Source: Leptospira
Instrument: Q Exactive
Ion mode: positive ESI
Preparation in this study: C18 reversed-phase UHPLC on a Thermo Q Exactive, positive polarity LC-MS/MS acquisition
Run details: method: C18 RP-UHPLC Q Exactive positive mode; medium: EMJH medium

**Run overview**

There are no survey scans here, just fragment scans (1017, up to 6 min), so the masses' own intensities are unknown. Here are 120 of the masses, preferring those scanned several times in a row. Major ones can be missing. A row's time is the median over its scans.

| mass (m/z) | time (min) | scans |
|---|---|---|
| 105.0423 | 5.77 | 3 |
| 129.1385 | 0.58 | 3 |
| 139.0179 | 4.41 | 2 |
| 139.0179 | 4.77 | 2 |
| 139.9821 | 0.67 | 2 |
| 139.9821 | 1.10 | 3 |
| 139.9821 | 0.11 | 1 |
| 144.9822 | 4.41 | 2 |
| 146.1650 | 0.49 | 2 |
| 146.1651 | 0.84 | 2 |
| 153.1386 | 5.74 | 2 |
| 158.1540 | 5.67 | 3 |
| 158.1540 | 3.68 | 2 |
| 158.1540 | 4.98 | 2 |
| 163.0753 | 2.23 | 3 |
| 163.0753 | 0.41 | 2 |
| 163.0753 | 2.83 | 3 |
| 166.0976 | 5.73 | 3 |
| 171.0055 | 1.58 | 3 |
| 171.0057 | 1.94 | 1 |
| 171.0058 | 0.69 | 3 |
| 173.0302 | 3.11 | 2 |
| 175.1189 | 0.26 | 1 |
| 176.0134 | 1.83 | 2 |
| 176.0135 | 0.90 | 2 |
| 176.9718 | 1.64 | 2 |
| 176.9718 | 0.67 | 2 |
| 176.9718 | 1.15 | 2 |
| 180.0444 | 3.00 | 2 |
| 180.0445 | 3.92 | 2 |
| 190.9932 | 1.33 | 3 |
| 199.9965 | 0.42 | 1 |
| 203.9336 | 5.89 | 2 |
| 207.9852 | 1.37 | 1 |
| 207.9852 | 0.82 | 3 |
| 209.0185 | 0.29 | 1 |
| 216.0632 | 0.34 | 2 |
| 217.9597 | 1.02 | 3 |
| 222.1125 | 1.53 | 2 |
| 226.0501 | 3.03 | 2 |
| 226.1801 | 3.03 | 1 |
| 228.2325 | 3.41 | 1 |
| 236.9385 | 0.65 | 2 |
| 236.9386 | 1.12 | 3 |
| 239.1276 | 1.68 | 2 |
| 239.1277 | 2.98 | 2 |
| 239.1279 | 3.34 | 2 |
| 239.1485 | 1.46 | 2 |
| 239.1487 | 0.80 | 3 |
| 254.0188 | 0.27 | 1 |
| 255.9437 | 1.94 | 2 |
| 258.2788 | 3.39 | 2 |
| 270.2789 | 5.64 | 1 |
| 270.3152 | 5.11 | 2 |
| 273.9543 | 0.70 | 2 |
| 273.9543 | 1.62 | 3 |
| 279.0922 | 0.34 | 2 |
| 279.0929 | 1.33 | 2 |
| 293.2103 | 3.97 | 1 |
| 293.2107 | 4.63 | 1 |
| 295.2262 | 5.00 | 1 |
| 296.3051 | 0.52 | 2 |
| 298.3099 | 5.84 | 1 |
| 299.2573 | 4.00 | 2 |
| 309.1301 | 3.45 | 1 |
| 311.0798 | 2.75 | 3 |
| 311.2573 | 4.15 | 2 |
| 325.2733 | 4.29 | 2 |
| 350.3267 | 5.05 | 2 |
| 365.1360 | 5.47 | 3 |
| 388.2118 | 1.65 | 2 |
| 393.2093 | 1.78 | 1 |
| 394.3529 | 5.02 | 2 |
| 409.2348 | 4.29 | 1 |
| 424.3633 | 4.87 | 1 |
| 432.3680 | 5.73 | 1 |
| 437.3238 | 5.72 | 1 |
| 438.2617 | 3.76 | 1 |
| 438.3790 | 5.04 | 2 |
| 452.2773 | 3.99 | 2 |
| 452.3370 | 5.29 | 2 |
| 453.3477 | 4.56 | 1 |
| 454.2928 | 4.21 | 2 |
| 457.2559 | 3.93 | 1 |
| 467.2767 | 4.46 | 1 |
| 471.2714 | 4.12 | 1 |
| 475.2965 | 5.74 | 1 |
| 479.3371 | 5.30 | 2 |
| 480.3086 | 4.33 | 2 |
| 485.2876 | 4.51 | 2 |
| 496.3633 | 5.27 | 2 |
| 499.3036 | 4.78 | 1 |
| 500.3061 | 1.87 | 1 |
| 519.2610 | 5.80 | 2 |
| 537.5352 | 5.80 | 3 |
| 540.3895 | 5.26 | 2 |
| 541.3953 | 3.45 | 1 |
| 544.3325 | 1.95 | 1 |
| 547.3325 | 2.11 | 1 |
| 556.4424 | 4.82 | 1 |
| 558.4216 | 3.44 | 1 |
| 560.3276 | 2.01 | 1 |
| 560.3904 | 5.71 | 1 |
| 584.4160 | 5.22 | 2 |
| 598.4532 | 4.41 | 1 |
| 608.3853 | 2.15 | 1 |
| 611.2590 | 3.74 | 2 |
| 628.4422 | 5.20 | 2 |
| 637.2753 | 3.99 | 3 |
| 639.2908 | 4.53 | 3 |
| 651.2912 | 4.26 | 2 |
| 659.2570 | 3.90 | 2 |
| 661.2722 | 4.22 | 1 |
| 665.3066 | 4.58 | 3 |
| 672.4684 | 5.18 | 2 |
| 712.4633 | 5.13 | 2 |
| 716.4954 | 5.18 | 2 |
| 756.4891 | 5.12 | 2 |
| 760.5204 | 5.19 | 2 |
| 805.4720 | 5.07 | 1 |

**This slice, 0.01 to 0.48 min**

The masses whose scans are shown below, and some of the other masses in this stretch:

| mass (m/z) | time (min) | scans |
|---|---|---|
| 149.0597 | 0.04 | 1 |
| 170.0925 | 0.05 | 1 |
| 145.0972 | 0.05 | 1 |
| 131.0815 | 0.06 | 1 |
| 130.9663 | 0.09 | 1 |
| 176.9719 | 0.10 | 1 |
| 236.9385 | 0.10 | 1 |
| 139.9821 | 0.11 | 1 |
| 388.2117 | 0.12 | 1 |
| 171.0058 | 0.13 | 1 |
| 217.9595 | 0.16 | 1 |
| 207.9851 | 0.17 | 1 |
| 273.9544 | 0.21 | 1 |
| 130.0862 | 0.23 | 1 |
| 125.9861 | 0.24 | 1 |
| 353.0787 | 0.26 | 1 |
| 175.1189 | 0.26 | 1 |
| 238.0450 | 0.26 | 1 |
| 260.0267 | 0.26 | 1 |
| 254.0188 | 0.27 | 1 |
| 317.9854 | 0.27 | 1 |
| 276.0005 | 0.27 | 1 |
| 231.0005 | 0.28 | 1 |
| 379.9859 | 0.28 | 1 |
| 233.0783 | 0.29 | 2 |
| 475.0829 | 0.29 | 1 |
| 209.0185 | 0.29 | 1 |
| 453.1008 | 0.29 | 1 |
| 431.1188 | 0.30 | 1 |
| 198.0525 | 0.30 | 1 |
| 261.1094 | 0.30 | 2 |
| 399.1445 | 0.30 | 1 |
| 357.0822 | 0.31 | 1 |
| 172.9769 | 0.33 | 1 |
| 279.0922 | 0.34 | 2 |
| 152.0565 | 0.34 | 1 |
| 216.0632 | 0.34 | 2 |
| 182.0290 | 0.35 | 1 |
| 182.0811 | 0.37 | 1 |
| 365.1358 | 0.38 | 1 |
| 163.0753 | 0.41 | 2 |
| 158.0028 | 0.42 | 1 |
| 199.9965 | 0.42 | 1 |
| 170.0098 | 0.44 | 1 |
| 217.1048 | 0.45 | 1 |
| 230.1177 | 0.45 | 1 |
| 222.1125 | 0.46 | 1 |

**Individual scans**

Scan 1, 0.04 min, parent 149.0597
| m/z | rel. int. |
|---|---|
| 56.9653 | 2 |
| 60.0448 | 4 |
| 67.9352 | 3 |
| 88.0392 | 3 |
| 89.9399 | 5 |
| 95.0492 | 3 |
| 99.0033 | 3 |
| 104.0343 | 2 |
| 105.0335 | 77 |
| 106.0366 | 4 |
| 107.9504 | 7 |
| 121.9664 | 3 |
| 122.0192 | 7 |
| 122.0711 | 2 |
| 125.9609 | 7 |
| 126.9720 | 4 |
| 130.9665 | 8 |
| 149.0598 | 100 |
C9H9O2+; most likely C9H8O2 as [M+H]+. No structure assigned. (p = 0.91).
Possible structures for C9H8O2 [M+H]+ (probability):
- Vinyl benzoate, C=COC(=O)c1ccccc1: 20%
- Cinnamic acid, O=C(O)C=Cc1ccccc1: 7%
- something else: 73%
Peak formulas, by exact mass:
- 149.0598 precursor
- 105.0335 C7H5O+ (C2H4O lost)

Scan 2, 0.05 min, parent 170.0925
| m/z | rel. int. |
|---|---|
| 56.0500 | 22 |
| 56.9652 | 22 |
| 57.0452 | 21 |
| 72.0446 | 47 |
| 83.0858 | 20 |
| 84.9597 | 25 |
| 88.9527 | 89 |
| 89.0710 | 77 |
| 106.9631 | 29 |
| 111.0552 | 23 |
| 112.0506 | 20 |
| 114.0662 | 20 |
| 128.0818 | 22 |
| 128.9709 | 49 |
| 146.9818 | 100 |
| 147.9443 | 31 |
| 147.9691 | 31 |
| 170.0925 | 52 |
Tentative composition C7H12N3O2+.

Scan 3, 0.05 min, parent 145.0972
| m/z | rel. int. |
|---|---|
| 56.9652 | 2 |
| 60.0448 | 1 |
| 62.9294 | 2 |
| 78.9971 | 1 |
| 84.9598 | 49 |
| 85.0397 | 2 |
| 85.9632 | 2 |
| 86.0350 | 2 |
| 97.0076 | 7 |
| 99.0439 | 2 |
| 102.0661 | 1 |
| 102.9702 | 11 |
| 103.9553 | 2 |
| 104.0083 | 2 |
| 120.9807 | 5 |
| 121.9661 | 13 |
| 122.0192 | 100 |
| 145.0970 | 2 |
Tentative composition C6H13N2O2+. Much of the strong signal is not assigned to this ion.

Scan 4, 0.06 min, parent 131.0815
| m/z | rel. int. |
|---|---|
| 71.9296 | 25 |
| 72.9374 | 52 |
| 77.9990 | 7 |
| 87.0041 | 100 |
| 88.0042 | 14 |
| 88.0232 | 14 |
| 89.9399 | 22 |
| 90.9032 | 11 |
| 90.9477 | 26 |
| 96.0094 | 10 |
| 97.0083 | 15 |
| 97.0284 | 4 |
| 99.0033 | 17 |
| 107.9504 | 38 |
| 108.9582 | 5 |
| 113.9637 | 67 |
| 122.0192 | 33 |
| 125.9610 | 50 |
Tentative composition C5H11N2O2+. Much of the strong signal is not assigned to this ion.

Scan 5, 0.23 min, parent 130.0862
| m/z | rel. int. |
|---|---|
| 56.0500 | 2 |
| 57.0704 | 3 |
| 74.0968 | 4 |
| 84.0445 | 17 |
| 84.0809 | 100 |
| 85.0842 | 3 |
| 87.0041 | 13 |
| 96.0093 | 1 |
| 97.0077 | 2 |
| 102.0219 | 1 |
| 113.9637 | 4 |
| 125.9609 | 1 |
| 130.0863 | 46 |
Neutral formula C6H11NO2 ([M+H]+); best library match Pipecolic acid, SMILES O=C(O)C1CCCCN1.
Peak formulas, by exact mass:
- 130.0863 precursor
- 84.0809 C5H10N+ tetrahydropyridinium (piperidine type)
- 84.0445 C4H6NO+ (C2H6O lost)
- 74.0968 C4H12N+ (C2O2 lost)
- 57.0704 C4H9+ (C2H3NO2 lost)
- 56.0500 C3H6N+ (C3H6O2 lost)

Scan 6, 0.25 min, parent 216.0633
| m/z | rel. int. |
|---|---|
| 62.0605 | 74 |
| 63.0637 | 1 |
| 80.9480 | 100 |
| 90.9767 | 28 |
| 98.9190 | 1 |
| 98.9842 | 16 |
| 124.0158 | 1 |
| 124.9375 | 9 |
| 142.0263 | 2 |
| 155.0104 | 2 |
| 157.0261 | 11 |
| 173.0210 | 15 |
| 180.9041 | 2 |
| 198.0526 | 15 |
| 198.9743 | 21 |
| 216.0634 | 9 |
Tentative composition C5H15NO6P+. Much of the strong signal is not assigned to this ion.

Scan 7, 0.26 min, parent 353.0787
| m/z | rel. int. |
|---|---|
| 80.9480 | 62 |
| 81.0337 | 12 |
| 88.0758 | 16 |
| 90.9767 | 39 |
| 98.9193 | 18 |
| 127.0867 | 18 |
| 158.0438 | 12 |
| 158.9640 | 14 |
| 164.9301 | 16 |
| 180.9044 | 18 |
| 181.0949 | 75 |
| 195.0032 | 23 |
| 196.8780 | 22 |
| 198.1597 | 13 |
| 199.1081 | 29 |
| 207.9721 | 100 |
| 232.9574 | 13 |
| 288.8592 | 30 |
Small ions: 127.0867 C6H11N2O+, 88.0758 C4H10NO+, 81.0337 C5H5O+. No confident formula. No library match.

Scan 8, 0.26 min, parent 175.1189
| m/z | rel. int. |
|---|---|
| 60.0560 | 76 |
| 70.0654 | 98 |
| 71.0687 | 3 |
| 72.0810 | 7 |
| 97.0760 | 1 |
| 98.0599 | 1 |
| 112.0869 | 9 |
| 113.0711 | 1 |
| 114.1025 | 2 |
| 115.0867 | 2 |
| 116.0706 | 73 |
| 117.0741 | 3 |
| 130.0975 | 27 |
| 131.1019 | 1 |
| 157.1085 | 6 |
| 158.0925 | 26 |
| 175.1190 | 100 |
Arginine, C6H14N4O2, [M+H]+, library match (level 2). SMILES N=C(N)NCCCC(N)C(=O)O.
Peak formulas, by exact mass:
- 175.1190 precursor
- 158.0925 C6H12N3O2+ (NH3 lost)
- 157.1085 C6H13N4O+ (H2O lost)
- 130.0975 C5H12N3O+ (CH3NO lost)
- 116.0706 C5H10NO2+ from *CCCC(N)C(=O)O
- 115.0867 C5H11N2O+ (CH4N2O lost)
- 114.1025 C5H12N3+ (CH3NO2 lost)
- 113.0711 C5H9N2O+ (CH6N2O lost)
- 112.0869 C5H10N3+ (CH5NO2 lost)
- 72.0810 C4H10N+
- 70.0654 C4H8N+

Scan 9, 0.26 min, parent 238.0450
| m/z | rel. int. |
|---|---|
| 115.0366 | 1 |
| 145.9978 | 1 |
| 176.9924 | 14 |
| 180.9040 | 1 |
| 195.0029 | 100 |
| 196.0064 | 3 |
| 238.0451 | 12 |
Tentatively glycerol-3-phosphoethanolamine, NCCOP(=O)(O)OCC(O)CO (C5H14NO6P, [M+Na]+). (p = 0.64).
Possible structures for C5H14NO6P [M+Na]+ (probability):
- glycerol-3-phosphoethanolamine, NCCOP(=O)(O)OCC(O)CO: 64%
- something else: 36%
Peak formulas, by exact mass:
- 238.0451 precursor
- 195.0029 C3H9NaO6P+ (C2H5N lost)
- 176.9924 C3H7NaO5P+ (C2H7NO lost)

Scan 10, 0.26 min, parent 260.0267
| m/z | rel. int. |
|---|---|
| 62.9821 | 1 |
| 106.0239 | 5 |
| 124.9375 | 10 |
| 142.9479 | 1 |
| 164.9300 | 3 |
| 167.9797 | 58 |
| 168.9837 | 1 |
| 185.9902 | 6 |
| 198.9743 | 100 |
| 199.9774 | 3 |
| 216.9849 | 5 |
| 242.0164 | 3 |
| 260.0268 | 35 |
Elutes with scan 9, and the two masses fit one molecule, C5H14NO6P, as [M+Na]+ there and [M+2Na-H]+ here. From this scan alone: Likely inorganic or metal-containing ion. (p = 0.80)

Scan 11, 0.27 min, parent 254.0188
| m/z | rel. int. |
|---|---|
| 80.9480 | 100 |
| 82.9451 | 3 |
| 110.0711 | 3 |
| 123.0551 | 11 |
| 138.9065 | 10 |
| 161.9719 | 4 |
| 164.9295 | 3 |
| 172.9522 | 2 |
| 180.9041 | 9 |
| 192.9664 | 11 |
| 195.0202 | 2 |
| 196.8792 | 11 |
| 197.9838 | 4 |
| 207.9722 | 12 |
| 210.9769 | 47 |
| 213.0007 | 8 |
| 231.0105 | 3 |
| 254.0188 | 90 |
Comes out with scan 9, and together they fit one molecule, C5H14NO6P, as [M+Na]+ there and [M+K]+ here. So this ion is probably C5H14KNO6P+.

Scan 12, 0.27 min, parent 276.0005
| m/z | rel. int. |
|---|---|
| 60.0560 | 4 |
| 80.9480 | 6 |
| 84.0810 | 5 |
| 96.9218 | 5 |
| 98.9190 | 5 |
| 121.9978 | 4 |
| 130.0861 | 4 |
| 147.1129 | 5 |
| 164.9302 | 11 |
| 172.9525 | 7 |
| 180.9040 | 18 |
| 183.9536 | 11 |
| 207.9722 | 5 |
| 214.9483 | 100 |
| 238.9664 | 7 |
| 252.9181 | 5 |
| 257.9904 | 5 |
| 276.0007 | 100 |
Likely inorganic or metal-containing ion. (p = 0.80)

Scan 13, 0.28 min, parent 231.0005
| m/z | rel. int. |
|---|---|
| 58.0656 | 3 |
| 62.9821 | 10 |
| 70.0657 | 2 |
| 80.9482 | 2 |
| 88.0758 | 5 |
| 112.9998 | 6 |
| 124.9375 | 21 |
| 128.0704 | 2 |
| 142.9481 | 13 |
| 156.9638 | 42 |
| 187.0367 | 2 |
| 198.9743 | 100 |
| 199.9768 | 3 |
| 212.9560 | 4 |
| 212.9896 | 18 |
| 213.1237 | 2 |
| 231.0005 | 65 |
Losses from the precursor: H2O to 212.9896, CH4O to 198.9743. Formula candidates: C6H7N4O2S2+, score 0.13. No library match.

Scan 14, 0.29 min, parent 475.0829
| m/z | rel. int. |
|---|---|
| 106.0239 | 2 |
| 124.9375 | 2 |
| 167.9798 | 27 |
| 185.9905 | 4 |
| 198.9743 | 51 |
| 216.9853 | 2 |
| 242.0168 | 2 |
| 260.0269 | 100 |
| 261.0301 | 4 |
Formula candidates: C17H19N2O14+, score 0.41. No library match.

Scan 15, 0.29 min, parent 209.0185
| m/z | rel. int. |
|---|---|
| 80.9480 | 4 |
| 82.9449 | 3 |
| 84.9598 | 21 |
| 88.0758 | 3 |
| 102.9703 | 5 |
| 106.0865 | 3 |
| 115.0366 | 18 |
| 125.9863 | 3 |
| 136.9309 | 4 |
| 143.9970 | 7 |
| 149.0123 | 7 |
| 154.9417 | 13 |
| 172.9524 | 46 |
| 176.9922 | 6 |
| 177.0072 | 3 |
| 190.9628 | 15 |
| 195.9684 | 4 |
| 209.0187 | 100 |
C4H11NaO6P+; most likely C4H11O6P as [M+Na]+. No structure assigned.

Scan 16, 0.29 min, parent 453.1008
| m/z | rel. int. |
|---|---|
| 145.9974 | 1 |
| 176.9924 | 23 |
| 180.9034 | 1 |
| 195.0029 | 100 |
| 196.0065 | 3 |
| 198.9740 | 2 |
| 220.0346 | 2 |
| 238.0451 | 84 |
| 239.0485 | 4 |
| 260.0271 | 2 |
Comes out with scan 9, and the two masses fit one molecule, C5H14NO6P, as [M+Na]+ there and [2M+Na]+ here. The ion is then C10H28N2NaO12P2+.
Peak formulas, by exact mass:
- 238.0451 C5H14NNaO6P+

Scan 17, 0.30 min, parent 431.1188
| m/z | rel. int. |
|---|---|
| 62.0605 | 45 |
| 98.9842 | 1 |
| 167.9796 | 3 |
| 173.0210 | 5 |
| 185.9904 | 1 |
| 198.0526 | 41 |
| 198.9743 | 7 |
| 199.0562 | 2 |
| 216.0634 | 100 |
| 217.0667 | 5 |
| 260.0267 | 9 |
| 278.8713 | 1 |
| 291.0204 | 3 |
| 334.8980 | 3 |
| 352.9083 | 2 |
Elutes with scan 9, and together they fit one molecule, C5H14NO6P, as [M+Na]+ there and [2M+H]+ here. So this ion is probably C10H29N2O12P2+.
Peak formulas, by exact mass:
- 216.0634 C5H15NO6P+
- 198.9743 C2H4N2O7P+
- 198.0526 C5H13NO5P+
- 173.0210 C3H10O6P+
- 62.0605 C2H8NO+

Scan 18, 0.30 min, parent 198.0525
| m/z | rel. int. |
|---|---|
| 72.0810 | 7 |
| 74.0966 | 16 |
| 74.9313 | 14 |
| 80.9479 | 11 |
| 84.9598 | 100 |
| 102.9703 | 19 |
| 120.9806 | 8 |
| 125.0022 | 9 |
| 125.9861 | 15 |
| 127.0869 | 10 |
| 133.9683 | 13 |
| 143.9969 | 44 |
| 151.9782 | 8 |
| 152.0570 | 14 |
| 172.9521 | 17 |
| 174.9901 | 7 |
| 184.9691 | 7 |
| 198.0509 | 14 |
Likely calcium adduct ion: CaC3H14N2O5+. (p = 0.63)

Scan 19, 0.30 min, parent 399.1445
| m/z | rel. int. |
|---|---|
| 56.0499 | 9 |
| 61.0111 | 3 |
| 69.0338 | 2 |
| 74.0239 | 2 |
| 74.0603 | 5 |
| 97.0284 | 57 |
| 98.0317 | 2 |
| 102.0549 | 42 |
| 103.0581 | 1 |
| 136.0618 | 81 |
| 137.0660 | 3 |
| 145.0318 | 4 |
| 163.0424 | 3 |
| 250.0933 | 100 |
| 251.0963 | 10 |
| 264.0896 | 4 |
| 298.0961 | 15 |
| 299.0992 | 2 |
[M+H]+ of S-adenosyl-L-methionine (C15H22N6O5S); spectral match. C[S+](CCC(N)C(=O)[O-])CC1OC(n2cnc3c(N)ncnc32)C(O)C1O.
Peak formulas, by exact mass:
- 298.0961 C11H16N5O3S+
- 264.0896 C10H18NO5S+ from *C1OC(C[S+](C)CCC(N)C(=O)[O-])C(O)C1O
- 250.0933 C10H12N5O3+ from *CC1OC(n2cnc3c(N)ncnc32)C(O)C1O
- 163.0424 C6H11O3S+
- 145.0318 C6H9O2S+
- 136.0618 C5H6N5+ protonated adenine
- 102.0549 C4H8NO2+
- 97.0284 C5H5O2+
- 74.0603 C3H8NO+
- 74.0239 C2H4NO2+
- 69.0338 C4H5O+
- 61.0111 C2H5S+
- 56.0499 C3H6N+

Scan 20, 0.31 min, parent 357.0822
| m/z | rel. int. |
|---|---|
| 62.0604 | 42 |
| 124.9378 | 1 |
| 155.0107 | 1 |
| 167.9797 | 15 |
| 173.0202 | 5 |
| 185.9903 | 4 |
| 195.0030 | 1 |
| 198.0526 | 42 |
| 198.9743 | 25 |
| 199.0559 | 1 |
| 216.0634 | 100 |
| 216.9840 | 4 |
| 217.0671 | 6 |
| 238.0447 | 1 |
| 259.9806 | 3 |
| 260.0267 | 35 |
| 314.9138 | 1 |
Losses from the precursor: C2H8NO4P to 216.0634. Small ions: 62.0604 C2H8NO+. Formula candidates: C12H19N2NaO7P+, score 0.34. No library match.

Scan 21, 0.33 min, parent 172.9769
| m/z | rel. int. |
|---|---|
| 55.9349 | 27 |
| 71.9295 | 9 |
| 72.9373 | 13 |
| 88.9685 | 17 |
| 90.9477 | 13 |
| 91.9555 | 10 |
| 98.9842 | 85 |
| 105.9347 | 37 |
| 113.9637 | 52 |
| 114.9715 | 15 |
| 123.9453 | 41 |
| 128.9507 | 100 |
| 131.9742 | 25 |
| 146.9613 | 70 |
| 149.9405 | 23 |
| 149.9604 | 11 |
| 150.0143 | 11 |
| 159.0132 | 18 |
Likely inorganic or metal-containing ion. (p = 0.80)

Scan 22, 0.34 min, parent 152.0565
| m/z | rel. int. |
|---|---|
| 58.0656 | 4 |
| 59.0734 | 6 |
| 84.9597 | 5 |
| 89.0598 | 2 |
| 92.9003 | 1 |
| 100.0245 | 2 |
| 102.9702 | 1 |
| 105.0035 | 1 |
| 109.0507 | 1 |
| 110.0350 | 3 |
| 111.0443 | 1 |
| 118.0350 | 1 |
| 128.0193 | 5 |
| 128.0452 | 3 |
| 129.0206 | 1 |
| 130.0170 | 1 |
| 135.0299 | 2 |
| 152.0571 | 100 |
Tentative composition C5H6N5O+.

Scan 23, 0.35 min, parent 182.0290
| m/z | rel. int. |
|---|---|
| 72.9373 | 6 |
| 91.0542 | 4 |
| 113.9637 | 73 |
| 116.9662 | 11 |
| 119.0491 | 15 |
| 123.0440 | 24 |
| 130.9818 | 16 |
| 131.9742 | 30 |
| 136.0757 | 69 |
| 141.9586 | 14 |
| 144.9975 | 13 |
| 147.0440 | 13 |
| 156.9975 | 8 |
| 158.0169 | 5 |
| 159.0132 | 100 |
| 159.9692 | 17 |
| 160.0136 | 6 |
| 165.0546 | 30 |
No confident formula. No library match.

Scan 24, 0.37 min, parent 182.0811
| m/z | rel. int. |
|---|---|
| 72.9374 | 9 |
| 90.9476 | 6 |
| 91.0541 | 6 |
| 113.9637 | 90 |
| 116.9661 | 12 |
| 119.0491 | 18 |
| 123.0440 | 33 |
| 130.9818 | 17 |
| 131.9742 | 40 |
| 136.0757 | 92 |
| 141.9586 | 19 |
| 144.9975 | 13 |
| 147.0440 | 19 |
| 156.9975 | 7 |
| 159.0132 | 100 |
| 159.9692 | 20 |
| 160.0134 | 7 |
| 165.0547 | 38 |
Composition C9H12NO3+; not identified further. Much of the strong signal is not assigned to this ion.

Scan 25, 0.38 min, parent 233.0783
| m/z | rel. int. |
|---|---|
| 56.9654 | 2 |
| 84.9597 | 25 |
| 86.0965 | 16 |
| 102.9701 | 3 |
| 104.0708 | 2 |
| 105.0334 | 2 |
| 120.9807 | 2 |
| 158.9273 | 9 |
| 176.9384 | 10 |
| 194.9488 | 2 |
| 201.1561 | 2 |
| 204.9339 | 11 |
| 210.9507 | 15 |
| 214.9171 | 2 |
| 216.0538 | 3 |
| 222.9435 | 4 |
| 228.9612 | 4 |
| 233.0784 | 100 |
Likely inorganic or metal-containing ion. (p = 0.80)

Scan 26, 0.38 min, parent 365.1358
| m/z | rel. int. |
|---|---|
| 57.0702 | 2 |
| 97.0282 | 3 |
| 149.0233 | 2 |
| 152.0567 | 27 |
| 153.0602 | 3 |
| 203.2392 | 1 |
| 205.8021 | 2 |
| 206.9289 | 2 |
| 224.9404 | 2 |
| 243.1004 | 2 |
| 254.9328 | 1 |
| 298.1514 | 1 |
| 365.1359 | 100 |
Composition C20H22NaO5+; not identified further. Another ion of the same compound would help confirm this.

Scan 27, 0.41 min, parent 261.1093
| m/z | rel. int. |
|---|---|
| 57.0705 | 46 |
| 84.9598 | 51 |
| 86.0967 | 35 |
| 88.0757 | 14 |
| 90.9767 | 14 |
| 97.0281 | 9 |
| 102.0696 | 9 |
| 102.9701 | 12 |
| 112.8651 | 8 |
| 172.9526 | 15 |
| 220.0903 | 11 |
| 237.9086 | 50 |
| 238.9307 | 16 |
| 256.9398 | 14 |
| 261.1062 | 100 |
Likely inorganic or metal-containing ion. This scan alone may not settle the call. (p = 0.78)

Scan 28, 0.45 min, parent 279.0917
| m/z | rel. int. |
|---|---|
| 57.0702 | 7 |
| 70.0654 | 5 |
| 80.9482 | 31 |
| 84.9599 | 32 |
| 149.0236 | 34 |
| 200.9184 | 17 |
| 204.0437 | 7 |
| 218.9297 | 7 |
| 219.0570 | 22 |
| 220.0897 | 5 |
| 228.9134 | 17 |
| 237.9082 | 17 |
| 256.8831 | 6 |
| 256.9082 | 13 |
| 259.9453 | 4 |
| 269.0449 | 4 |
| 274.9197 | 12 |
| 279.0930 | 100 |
Small ions: 70.0654 C4H8N+, 57.0702 C4H9+. No confident formula. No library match.

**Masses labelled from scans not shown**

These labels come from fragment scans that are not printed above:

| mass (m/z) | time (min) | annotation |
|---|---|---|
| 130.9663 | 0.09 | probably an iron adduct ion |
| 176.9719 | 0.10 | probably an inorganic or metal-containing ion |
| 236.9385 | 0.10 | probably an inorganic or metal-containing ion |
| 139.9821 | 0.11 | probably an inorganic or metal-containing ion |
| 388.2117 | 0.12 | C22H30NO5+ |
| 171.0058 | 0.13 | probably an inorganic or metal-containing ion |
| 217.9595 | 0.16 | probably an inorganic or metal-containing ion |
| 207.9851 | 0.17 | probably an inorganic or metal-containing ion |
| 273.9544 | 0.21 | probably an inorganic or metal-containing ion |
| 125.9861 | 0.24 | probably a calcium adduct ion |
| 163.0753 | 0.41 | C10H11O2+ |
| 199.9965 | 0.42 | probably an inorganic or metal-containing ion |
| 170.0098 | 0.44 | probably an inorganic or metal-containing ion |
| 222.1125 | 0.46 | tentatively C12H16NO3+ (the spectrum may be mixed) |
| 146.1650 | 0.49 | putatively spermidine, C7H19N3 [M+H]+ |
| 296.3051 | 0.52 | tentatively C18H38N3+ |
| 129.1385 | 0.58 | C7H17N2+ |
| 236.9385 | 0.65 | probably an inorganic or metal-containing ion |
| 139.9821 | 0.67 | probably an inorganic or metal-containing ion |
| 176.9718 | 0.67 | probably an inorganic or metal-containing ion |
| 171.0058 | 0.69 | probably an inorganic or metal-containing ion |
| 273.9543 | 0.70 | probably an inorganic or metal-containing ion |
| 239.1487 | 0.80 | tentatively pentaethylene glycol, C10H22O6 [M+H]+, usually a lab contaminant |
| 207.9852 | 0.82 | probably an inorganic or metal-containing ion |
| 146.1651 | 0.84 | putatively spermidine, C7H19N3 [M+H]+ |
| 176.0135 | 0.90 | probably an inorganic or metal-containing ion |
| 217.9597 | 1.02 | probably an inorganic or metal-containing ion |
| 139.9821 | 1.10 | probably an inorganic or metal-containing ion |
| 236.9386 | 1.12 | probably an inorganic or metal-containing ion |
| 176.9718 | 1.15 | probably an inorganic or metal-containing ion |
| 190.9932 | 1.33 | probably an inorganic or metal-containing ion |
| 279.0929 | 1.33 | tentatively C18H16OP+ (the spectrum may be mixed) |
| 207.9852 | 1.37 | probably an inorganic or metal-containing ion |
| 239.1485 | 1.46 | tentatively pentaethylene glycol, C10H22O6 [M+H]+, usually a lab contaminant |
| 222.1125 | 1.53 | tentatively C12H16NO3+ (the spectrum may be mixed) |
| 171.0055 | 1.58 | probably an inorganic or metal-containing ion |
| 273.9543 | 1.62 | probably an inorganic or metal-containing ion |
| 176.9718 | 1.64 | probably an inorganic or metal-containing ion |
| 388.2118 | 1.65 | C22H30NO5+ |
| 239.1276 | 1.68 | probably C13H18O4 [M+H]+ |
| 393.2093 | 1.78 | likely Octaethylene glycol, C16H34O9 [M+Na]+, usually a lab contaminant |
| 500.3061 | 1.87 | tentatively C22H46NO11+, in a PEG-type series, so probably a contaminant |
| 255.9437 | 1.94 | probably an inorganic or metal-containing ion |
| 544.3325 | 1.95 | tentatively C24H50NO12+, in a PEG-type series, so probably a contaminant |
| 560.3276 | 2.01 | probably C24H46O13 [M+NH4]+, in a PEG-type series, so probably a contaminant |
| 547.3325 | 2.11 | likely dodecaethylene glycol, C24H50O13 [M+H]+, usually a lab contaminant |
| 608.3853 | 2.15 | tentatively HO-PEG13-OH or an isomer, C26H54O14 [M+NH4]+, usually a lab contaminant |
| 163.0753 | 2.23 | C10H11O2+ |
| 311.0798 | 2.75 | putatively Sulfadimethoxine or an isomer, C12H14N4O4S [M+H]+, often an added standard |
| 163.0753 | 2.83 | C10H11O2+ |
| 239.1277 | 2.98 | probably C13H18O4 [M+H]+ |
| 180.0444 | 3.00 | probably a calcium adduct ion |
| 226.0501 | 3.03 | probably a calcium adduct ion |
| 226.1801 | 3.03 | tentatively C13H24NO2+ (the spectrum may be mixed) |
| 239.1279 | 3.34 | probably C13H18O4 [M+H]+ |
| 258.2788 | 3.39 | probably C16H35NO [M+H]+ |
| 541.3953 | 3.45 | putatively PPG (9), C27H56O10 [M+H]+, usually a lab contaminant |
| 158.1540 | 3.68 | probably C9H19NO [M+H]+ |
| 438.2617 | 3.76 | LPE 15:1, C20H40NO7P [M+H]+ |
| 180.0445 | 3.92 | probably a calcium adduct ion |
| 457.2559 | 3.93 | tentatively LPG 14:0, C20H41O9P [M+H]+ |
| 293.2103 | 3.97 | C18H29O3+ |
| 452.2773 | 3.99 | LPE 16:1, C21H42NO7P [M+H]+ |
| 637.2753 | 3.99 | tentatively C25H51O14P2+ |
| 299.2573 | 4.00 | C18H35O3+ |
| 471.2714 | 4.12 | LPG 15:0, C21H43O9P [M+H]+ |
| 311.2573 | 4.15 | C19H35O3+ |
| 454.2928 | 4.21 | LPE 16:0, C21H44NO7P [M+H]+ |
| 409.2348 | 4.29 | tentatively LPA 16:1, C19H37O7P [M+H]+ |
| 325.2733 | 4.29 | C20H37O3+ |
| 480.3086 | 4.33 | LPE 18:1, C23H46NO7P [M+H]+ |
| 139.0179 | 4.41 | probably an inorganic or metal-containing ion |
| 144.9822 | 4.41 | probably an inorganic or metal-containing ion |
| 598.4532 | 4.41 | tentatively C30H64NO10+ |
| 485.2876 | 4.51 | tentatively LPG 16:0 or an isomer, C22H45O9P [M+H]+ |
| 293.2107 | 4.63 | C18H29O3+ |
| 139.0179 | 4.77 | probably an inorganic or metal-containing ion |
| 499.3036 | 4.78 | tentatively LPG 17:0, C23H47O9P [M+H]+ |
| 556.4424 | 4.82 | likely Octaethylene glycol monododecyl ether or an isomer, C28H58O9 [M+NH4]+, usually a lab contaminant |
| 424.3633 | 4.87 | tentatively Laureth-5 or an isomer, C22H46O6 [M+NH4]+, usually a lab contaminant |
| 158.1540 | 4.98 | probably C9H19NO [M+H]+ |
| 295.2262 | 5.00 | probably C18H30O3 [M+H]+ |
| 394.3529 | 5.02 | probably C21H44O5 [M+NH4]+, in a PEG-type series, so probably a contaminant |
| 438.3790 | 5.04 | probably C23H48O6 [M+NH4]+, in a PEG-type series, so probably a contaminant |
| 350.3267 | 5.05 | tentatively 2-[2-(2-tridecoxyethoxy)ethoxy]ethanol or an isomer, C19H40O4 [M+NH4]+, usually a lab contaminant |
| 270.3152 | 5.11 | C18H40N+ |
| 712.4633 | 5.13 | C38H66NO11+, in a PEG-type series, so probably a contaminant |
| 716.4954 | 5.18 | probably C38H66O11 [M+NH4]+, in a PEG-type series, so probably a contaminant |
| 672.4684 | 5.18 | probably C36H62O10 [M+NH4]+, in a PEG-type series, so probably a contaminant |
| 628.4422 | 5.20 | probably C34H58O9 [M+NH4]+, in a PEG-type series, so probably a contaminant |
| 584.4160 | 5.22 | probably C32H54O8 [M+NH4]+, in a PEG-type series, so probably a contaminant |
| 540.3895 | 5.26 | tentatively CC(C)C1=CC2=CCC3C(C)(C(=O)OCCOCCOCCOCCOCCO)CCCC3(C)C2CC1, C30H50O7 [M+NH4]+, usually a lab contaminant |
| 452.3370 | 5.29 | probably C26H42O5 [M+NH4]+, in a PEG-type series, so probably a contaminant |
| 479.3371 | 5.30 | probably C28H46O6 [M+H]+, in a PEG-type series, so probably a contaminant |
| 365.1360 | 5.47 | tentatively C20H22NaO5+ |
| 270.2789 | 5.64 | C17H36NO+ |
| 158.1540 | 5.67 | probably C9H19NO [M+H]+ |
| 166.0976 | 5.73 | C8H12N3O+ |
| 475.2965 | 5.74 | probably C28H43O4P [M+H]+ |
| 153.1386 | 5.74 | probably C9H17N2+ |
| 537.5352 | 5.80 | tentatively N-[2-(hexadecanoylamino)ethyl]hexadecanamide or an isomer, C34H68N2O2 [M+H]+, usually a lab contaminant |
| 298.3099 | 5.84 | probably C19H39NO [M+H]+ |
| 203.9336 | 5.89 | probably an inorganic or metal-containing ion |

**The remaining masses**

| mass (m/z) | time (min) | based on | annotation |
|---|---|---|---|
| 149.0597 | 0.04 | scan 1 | probably C9H8O2 [M+H]+ |
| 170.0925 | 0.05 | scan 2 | tentatively C7H12N3O2+ |
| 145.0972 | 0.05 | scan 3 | tentatively C6H13N2O2+ (the spectrum may be mixed) |
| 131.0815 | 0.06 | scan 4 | tentatively C5H11N2O2+ (the spectrum may be mixed) |
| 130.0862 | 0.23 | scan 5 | putatively Pipecolic acid, C6H11NO2 [M+H]+ |
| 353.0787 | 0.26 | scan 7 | not assigned |
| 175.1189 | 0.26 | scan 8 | putatively Arginine, C6H14N4O2 [M+H]+ |
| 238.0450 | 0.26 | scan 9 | tentatively glycerol-3-phosphoethanolamine, C5H14NO6P [M+Na]+ |
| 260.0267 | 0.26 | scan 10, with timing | probably [M+2Na-H]+ of the molecule that gives 238.0450 (tentatively glycerol-3-phosphoethanolamine) |
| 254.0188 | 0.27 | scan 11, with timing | probably [M+K]+ of the molecule that gives 238.0450 (tentatively glycerol-3-phosphoethanolamine) |
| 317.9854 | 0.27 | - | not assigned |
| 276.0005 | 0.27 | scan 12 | probably an inorganic or metal-containing ion |
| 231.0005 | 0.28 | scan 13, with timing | probably [M+2Na-H]+ of the molecule that gives 209.0185 (C4H11O6P) |
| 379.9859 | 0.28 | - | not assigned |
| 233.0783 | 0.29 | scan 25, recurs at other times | probably an inorganic or metal-containing ion (perhaps background, or a peak's tail) |
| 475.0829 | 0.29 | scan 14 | not assigned |
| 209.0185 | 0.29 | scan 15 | probably C4H11O6P [M+Na]+ |
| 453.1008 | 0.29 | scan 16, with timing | probably [2M+Na]+ of the molecule that gives 238.0450 (tentatively glycerol-3-phosphoethanolamine) |
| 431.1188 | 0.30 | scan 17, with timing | probably [2M+H]+ of the molecule that gives 238.0450 (tentatively glycerol-3-phosphoethanolamine) |
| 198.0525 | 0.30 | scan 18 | probably a calcium adduct ion |
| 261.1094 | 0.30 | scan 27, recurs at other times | probably an inorganic or metal-containing ion (perhaps background, or a peak's tail) |
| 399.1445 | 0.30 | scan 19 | putatively S-adenosyl-L-methionine, C15H22N6O5S [M+H]+ |
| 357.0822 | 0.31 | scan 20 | not assigned |
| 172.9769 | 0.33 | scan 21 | probably an inorganic or metal-containing ion |
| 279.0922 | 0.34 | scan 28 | not assigned |
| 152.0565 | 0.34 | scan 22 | tentatively C5H6N5O+ |
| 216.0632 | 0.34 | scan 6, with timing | probably [M+H]+ of the molecule that gives 238.0450 (tentatively glycerol-3-phosphoethanolamine) |
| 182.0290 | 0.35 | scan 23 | not assigned |
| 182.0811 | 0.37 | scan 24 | probably C9H12NO3+ (the spectrum may be mixed) |
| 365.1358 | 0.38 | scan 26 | probably C20H22NaO5+ |
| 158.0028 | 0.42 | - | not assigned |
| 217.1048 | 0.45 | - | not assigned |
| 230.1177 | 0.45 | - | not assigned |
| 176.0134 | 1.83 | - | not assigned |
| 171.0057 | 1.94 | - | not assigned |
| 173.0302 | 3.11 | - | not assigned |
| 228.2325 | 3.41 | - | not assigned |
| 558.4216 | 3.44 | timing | probably [M+NH4]+ of the molecule that gives 541.3953 (putatively PPG (9)), usually a lab contaminant |
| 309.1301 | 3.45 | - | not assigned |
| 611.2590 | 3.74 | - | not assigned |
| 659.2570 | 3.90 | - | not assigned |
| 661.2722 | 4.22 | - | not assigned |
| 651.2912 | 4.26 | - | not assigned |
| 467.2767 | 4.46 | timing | probably [M+H-H2O]+ of the molecule that gives 485.2876 (tentatively LPG 16:0 or an isomer) |
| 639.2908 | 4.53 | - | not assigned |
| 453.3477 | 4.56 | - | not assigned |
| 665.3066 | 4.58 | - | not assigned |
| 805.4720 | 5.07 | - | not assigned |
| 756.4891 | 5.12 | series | likely an ethoxylated polymer, in a series 44.026 Da apart in neutral mass |
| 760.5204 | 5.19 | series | likely an ethoxylated polymer, in a series 44.026 Da apart in neutral mass |
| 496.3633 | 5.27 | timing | probably [M+NH4]+ of the molecule that gives 479.3371 (C28H46O6), in a PEG-type series, so probably a contaminant |
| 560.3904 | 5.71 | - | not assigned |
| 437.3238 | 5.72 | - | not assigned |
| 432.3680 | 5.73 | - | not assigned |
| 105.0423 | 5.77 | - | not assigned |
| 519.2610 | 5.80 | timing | probably [M+2Na-H]+ of the molecule that gives 475.2965 (C28H43O4P) |

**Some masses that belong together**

- At 0.26 min, 6 masses probably come from one molecule, tentatively glycerol-3-phosphoethanolamine (C5H14NO6P): 238.0450 [M+Na]+, 216.0632 [M+H]+, 254.0188 [M+K]+, 260.0267 [M+2Na-H]+, 431.1188 [2M+H]+ and 453.1008 [2M+Na]+.
- At 0.29 min, 2 masses probably come from one molecule, C4H11O6P: 209.0185 [M+Na]+ and 231.0005 [M+2Na-H]+.
- At 3.45 min, 2 masses probably come from one molecule, putatively PPG (9) (C27H56O10), usually a lab contaminant: 541.3953 [M+H]+ and 558.4216 [M+NH4]+.
- At 4.51 min, 2 masses probably come from one molecule, tentatively LPG 16:0 or an isomer (C22H45O9P): 485.2876 [M+H]+ and 467.2767 [M+H-H2O]+.
- At 5.30 min, 2 masses probably come from one molecule, C28H46O6, in a PEG-type series, so probably a contaminant: 479.3371 [M+H]+ and 496.3633 [M+NH4]+.
- At 5.74 min, 2 masses probably come from one molecule, C28H43O4P: 475.2965 [M+H]+ and 519.2610 [M+2Na-H]+.